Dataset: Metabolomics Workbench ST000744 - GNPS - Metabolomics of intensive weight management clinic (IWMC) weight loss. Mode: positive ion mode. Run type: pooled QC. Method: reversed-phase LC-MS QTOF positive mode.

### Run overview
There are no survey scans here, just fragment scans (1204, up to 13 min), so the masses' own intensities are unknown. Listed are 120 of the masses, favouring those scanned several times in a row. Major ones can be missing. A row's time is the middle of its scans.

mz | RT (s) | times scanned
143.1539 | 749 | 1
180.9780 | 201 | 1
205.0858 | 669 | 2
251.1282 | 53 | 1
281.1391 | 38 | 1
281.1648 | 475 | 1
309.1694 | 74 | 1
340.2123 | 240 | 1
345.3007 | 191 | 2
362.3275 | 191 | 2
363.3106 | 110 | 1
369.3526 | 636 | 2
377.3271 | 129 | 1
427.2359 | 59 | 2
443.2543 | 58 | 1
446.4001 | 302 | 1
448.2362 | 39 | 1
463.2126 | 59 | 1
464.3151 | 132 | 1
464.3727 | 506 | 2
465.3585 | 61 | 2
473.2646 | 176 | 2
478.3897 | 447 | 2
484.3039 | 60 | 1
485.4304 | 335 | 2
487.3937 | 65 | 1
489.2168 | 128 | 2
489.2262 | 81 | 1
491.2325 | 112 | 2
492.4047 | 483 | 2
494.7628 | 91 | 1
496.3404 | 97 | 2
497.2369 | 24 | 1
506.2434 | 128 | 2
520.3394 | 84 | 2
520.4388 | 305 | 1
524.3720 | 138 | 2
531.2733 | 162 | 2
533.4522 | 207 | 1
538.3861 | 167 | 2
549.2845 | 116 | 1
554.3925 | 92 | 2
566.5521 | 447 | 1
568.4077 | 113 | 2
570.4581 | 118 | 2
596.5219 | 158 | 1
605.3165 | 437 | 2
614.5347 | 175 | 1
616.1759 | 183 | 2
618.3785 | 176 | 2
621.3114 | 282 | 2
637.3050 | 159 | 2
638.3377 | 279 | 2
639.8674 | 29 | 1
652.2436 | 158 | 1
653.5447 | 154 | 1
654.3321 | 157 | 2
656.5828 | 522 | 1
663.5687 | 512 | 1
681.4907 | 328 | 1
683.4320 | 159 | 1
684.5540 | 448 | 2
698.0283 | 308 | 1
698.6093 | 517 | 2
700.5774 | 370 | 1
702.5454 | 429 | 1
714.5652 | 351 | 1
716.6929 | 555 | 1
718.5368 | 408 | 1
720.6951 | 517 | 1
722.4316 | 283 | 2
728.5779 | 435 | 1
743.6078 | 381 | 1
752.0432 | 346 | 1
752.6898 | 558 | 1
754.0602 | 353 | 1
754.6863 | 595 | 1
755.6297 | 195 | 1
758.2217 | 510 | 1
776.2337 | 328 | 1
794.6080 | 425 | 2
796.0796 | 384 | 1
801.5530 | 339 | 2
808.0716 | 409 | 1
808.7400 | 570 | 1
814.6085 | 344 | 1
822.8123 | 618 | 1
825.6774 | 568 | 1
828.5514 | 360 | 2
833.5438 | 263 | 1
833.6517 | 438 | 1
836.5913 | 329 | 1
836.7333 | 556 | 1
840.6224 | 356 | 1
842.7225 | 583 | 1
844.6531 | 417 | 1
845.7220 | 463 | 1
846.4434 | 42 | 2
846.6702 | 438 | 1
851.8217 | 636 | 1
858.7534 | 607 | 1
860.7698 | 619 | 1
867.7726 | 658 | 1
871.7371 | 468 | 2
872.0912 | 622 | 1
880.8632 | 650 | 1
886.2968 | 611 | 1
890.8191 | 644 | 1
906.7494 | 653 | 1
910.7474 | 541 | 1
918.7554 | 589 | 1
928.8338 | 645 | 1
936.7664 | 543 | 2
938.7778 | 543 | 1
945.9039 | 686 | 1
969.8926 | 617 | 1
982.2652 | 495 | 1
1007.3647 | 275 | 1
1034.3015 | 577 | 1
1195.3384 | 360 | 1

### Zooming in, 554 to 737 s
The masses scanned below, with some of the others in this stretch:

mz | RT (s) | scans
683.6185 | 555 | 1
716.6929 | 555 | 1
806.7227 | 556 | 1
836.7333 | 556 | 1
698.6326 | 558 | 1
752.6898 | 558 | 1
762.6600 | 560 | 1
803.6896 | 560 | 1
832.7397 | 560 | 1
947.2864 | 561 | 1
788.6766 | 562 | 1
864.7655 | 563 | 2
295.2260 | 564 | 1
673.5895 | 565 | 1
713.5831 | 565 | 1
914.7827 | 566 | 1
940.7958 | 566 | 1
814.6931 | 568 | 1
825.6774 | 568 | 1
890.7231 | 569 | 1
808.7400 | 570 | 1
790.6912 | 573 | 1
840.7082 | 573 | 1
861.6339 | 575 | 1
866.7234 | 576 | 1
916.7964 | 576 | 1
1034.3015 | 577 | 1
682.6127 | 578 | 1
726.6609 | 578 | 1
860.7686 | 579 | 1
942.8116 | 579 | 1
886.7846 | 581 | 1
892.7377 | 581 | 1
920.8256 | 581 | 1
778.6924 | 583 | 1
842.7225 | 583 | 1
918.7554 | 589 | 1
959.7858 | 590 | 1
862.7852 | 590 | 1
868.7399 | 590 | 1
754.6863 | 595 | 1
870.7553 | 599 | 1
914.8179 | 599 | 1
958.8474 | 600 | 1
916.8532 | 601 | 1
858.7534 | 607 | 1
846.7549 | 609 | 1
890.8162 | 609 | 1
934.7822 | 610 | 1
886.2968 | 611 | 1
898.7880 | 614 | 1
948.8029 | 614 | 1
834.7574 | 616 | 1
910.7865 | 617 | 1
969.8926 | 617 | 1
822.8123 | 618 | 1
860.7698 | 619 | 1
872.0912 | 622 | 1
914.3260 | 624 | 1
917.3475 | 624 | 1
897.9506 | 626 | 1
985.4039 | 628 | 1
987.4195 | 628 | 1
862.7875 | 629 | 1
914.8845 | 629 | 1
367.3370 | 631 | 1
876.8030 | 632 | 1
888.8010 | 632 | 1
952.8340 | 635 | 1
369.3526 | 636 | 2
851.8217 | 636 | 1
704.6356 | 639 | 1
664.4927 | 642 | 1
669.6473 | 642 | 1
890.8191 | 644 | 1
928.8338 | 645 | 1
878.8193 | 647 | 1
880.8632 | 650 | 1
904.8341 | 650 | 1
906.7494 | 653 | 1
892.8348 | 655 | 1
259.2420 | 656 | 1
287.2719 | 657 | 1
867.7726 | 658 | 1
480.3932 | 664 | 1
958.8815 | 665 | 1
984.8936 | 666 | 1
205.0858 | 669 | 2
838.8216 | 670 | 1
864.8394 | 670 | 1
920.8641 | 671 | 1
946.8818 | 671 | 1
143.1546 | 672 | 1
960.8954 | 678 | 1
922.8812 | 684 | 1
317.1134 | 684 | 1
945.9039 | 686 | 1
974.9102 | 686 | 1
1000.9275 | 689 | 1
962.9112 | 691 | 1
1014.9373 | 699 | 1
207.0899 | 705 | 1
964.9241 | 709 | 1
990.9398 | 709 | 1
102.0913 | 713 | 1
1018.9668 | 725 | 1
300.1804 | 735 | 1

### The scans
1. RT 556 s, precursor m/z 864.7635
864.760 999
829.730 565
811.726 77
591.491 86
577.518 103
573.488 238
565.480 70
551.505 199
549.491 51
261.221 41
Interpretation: C53H102NO7+; most likely C53H98O7 as [M+NH4]+. No structure assigned. (p = 0.79) Likely class: Glycerolipids.

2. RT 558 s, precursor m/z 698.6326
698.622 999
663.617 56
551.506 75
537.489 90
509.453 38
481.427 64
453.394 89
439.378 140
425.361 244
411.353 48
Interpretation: Ion formula C42H84NO6+; adduct and structure open. (p = 1.00) Likely class: Glycerolipids.

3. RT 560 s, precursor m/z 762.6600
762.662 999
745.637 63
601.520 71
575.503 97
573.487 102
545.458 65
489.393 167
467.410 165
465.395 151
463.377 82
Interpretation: Level 3: TG 44:3 | C47H84O6 | [M+NH4]+. Sum composition; the individual chains are not resolved.

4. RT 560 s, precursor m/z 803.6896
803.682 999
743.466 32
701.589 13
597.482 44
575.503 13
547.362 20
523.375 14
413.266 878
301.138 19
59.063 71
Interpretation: Best ion formula, uncertain: C49H91N2O6+. This ion alone may not settle the call. (p = 0.88)

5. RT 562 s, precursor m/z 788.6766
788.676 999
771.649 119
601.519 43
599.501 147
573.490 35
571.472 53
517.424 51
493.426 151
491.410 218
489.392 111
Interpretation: Lipid: TG 46:4 (C49H86O6, [M+NH4]+). Only the total of carbons and double bonds is known.

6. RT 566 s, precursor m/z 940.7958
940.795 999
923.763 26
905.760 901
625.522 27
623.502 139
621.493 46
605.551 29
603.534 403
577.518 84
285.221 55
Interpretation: Best ion formula, uncertain: C59H106NO7+.

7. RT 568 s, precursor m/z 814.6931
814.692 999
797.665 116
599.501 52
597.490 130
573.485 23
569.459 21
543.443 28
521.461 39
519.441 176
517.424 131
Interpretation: Level 3: TG 48:5 | C51H88O6 | [M+NH4]+.

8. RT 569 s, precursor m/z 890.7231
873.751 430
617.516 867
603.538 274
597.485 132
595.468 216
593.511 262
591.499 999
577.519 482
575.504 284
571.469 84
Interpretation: Ion formula C57H96NO6+; adduct and structure open. (p = 0.99) Likely class: Glycerolipids.

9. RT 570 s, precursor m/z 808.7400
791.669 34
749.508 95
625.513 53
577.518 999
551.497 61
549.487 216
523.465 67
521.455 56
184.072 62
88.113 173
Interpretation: Ion formula C50H98NO6+; adduct and structure open. (p = 0.96) Likely class: Glycerolipids.

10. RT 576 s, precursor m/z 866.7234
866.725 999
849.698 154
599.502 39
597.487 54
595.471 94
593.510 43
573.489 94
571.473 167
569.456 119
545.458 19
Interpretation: Ion formula C55H96NO6+; adduct and structure open. (p = 0.99) Likely class: Glycerolipids.

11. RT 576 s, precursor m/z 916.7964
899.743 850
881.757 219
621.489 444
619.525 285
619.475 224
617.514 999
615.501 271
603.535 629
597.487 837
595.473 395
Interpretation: Losses from the precursor: H2O + NH3 to 881.757. C57H106NO7+; most likely C57H102O7 as [M+NH4]+. No structure assigned.

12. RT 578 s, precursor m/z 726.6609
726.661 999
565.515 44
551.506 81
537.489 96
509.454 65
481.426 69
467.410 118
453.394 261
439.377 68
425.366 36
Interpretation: Level 3: TG 41:0 | C44H84O6 | [M+NH4]+.

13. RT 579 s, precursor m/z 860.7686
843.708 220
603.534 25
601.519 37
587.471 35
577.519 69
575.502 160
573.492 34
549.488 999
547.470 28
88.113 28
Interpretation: C54H102NO6+; most likely C54H98O6 as [M+NH4]+. No structure assigned. (p = 0.95) Likely class: Glycerolipids.

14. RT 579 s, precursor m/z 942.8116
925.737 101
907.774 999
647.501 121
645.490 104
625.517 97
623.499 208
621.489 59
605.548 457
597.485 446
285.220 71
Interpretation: Ion formula C57H109NNaO7+; adduct and structure open. This ion alone may not settle the call. (p = 0.96)

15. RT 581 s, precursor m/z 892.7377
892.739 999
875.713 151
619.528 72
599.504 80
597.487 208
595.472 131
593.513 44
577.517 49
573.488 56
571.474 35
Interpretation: Ion formula C57H98NO6+; adduct and structure open. (p = 1.00) Likely class: Glycerolipids.

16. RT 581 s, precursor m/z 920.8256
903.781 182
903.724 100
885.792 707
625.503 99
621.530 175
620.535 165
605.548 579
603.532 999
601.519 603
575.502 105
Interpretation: Best ion formula, uncertain: C57H110NO7+.

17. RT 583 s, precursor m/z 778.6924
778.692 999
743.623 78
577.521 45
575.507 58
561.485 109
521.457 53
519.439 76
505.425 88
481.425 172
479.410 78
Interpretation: Level 3: TG 45:2 | C48H88O6 | [M+NH4]+.

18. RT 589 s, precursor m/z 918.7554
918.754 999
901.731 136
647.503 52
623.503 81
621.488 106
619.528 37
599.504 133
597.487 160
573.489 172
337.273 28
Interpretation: Ion formula C59H100NO6+; adduct and structure open. (p = 1.00) Likely class: Glycerolipids.

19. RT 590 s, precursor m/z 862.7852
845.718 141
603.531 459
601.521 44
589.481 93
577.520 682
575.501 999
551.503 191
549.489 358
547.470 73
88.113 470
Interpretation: Ion formula C54H104NO6+; adduct and structure open. (p = 0.98) Likely class: Glycerolipids.

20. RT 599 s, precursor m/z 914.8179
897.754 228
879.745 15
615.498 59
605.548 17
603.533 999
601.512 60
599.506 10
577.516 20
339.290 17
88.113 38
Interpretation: C58H108NO6+; most likely C58H104O6 as [M+NH4]+. No structure assigned. (p = 0.99) Likely class: Glycerolipids.

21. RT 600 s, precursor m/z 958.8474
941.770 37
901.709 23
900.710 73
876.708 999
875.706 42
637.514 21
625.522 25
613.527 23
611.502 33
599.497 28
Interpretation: Best ion formula, uncertain: C60H112NO7+. This ion alone may not settle the call.

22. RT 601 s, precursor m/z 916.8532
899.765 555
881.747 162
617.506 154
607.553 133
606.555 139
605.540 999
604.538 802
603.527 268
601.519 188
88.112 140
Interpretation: Low-mass fragments fit 88.112 C5H14N+.

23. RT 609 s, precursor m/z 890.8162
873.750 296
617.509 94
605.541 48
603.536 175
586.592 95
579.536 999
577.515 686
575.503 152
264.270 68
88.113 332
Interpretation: Ion formula C56H108NO6+; adduct and structure open. (p = 0.98) Likely class: Glycerolipids.

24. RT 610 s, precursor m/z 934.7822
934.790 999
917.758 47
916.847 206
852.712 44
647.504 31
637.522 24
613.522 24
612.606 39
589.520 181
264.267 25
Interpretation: Precursor ion composition C60H104NO6+; no structure assigned.

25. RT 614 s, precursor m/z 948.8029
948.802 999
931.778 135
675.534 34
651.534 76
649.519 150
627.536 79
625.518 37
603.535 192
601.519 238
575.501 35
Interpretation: Ion formula C61H106NO6+; adduct and structure open. (p = 1.00) Likely class: Glycerolipids.

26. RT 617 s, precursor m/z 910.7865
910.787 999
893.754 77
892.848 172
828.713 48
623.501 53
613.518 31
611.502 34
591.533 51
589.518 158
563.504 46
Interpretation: Level 3: TG 55:6 | C58H100O6 | [M+NH4]+.

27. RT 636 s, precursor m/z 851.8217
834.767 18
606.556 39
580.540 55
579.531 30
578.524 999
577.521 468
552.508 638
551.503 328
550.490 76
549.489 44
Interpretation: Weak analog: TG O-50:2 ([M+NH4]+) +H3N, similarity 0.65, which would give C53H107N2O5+.

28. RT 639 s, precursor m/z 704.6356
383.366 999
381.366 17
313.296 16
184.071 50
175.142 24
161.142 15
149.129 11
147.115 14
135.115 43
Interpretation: [M+NH4]+ of C48H78O2; a weak lead is CCCCCC=CCC=CCC=CCCCCCCC(=O)OC1CCC2(C)C(=CCC3C2CCC2(C)C(C(C)C=CC(C)C(C)C)CCC32)C1 or something close to it. (p = 0.64) Likely class: Steroids and steroid derivatives.

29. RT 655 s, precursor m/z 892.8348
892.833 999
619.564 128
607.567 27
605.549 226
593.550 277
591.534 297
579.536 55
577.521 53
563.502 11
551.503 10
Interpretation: triacylglycerol; TG 53:1; C56H106O6; [M+NH4]+.

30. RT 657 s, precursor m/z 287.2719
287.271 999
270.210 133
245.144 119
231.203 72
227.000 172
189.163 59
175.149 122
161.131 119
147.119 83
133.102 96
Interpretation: Unknown.

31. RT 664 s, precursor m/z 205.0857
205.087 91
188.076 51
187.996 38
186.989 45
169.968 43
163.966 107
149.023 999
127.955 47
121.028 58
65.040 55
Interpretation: Losses from the precursor: C4H8 to 149.023. Likely Monobutyl phthalate, CCCCOC(=O)c1ccccc1C(=O)O or a close isomer (C12H14O4, [M+H-H2O]+). (p = 0.83). Likely class: Benzene and substituted derivatives.
Ranked candidates for C12H14O4 [M+H-H2O]+: Monobutyl phthalate, CCCCOC(=O)c1ccccc1C(=O)O (39%) | something else (61%)

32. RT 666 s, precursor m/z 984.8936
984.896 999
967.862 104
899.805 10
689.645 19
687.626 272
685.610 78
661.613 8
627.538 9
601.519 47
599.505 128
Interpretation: Level 3: TG 60:4 | C63H114O6 | [M+NH4]+.

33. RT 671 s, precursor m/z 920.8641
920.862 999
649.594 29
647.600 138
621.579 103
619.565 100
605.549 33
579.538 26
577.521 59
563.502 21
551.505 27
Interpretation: triacylglycerol; TG 55:1; C58H110O6; [M+NH4]+. Only the total of carbons and double bonds is known.

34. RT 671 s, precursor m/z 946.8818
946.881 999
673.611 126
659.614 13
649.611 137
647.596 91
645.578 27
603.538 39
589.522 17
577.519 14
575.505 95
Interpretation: [M+NH4]+ of TG 57:2, C60H112O6 (rule-based lipid annotation). Only the total of carbons and double bonds is known.

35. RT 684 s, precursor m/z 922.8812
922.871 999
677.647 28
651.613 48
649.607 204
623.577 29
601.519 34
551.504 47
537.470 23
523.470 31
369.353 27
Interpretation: Level 4: C58H116NO6+.

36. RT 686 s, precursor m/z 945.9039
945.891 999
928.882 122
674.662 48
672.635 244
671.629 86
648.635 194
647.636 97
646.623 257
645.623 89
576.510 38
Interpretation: Best ion formula, uncertain: C61H118NO5+. The selected precursor is its M+1 isotope peak.

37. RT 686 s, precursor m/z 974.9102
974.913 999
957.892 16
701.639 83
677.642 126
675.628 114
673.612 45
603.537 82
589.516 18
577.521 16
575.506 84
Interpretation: Level 3: TG 59:2 | C62H116O6 | [M+NH4]+.

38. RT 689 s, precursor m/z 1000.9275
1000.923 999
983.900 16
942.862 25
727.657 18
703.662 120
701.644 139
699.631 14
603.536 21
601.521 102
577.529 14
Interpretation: Level 3: TG 61:3 | C64H118O6 | [M+NH4]+.

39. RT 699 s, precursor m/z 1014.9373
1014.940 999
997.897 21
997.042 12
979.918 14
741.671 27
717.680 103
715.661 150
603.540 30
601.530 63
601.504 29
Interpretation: Best ion formula, uncertain: C65H124NO6+. This scan alone may not settle the call. (p = 0.82)

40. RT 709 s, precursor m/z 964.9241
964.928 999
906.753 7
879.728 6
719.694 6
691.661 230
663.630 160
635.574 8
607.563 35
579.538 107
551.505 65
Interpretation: triacylglycerol; TG 58:0; C61H118O6; [M+NH4]+. Only the total of carbons and double bonds is known.

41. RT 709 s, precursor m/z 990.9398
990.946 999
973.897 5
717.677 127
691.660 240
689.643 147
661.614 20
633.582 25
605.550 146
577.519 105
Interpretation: [M+NH4]+ of TG 60:1, C63H120O6 (rule-based lipid annotation).

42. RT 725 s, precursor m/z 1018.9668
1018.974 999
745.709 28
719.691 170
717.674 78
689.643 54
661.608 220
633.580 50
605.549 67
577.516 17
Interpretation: Best ion formula, uncertain: C65H128NO6+.

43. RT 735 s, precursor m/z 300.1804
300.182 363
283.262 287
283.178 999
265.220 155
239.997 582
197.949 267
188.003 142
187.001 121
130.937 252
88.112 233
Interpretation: Best ion formula, uncertain: C15H26NO5+.

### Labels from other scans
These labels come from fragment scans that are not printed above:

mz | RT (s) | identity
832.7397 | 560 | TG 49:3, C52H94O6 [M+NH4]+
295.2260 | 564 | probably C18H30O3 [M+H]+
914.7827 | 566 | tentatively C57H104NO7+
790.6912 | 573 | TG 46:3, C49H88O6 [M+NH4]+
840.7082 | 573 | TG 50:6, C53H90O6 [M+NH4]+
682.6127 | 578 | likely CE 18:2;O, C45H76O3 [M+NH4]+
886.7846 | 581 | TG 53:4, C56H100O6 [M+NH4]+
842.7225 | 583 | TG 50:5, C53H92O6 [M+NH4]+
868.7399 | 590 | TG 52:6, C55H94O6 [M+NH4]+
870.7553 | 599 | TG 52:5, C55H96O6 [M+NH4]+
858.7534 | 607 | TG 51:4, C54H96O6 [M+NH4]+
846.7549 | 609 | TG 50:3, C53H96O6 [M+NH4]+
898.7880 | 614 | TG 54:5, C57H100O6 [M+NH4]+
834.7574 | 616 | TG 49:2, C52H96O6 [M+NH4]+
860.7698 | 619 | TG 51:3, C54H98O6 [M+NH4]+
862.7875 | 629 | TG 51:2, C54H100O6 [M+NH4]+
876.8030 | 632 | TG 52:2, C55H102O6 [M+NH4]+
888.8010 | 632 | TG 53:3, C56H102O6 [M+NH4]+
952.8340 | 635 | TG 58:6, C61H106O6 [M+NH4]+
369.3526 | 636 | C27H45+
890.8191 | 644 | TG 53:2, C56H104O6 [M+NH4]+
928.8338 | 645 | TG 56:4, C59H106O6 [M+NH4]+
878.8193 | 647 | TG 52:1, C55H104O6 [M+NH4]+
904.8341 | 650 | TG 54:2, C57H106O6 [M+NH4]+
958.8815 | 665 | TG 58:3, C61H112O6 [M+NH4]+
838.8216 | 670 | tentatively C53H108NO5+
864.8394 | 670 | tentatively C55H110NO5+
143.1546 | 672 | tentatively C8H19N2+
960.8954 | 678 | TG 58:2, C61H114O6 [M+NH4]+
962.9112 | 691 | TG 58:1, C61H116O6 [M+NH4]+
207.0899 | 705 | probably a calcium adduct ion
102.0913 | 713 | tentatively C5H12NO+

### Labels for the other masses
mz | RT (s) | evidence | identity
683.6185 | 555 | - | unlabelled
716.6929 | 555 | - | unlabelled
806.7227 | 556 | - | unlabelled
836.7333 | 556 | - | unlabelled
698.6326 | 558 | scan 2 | C42H84NO6+
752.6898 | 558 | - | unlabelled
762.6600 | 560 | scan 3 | TG 44:3, C47H84O6 [M+NH4]+
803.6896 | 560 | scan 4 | tentatively C49H91N2O6+
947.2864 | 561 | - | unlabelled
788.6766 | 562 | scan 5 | TG 46:4, C49H86O6 [M+NH4]+
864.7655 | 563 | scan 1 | probably C53H98O7 [M+NH4]+
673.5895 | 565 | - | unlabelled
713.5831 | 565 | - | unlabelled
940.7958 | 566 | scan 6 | tentatively C59H106NO7+
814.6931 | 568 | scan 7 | TG 48:5, C51H88O6 [M+NH4]+
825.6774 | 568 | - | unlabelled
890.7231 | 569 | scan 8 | C57H96NO6+
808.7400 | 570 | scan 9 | C50H98NO6+
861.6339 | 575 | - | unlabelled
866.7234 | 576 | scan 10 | C55H96NO6+
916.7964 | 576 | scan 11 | probably C57H102O7 [M+NH4]+
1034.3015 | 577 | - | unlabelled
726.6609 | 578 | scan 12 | TG 41:0, C44H84O6 [M+NH4]+
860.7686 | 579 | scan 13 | probably C54H98O6 [M+NH4]+
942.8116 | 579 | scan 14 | probably C57H109NNaO7+
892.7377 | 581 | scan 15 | C57H98NO6+
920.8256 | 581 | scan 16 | tentatively C57H110NO7+
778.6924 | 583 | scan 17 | TG 45:2, C48H88O6 [M+NH4]+
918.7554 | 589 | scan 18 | C59H100NO6+
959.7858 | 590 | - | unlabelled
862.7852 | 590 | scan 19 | C54H104NO6+
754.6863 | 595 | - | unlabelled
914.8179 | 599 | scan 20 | probably C58H104O6 [M+NH4]+
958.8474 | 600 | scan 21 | tentatively C60H112NO7+
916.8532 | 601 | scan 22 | unlabelled
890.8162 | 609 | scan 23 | C56H108NO6+
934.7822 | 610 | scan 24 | C60H104NO6+
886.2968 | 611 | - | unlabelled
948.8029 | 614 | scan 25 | C61H106NO6+
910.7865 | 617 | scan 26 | TG 55:6, C58H100O6 [M+NH4]+
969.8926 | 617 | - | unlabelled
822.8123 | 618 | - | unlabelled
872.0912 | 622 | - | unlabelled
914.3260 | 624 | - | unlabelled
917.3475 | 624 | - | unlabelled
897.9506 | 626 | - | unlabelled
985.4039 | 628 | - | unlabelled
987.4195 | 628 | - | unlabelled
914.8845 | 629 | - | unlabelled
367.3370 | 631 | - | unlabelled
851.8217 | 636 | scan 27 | unlabelled
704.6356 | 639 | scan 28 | tentatively CCCCCC=CCC=CCC=CCCCCCCC(=O)OC1CCC2(C)C(=CCC3C2CCC2(C)C(C(C)C=CC(C)C(C)C)CCC32)C1 or an isomer, C48H78O2 [M+NH4]+
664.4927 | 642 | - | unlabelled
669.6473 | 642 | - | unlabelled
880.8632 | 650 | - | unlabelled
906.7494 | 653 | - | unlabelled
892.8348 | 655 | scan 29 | TG 53:1, C56H106O6 [M+NH4]+
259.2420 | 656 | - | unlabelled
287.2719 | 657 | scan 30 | unlabelled
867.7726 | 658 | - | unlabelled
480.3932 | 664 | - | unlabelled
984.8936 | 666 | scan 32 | TG 60:4, C63H114O6 [M+NH4]+
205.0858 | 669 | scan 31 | likely Monobutyl phthalate or an isomer, C12H14O4 [M+H-H2O]+, usually a lab contaminant
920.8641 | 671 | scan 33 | TG 55:1, C58H110O6 [M+NH4]+
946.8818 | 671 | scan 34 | TG 57:2, C60H112O6 [M+NH4]+
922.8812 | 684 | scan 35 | C58H116NO6+
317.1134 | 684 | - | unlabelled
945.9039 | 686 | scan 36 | perhaps an isotope peak of C61H118NO5+
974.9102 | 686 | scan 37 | TG 59:2, C62H116O6 [M+NH4]+
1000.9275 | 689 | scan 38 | TG 61:3, C64H118O6 [M+NH4]+
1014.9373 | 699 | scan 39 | tentatively C65H124NO6+
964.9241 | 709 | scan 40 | TG 58:0, C61H118O6 [M+NH4]+
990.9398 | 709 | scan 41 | TG 60:1, C63H120O6 [M+NH4]+
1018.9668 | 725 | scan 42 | tentatively C65H128NO6+
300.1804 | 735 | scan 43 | tentatively C15H26NO5+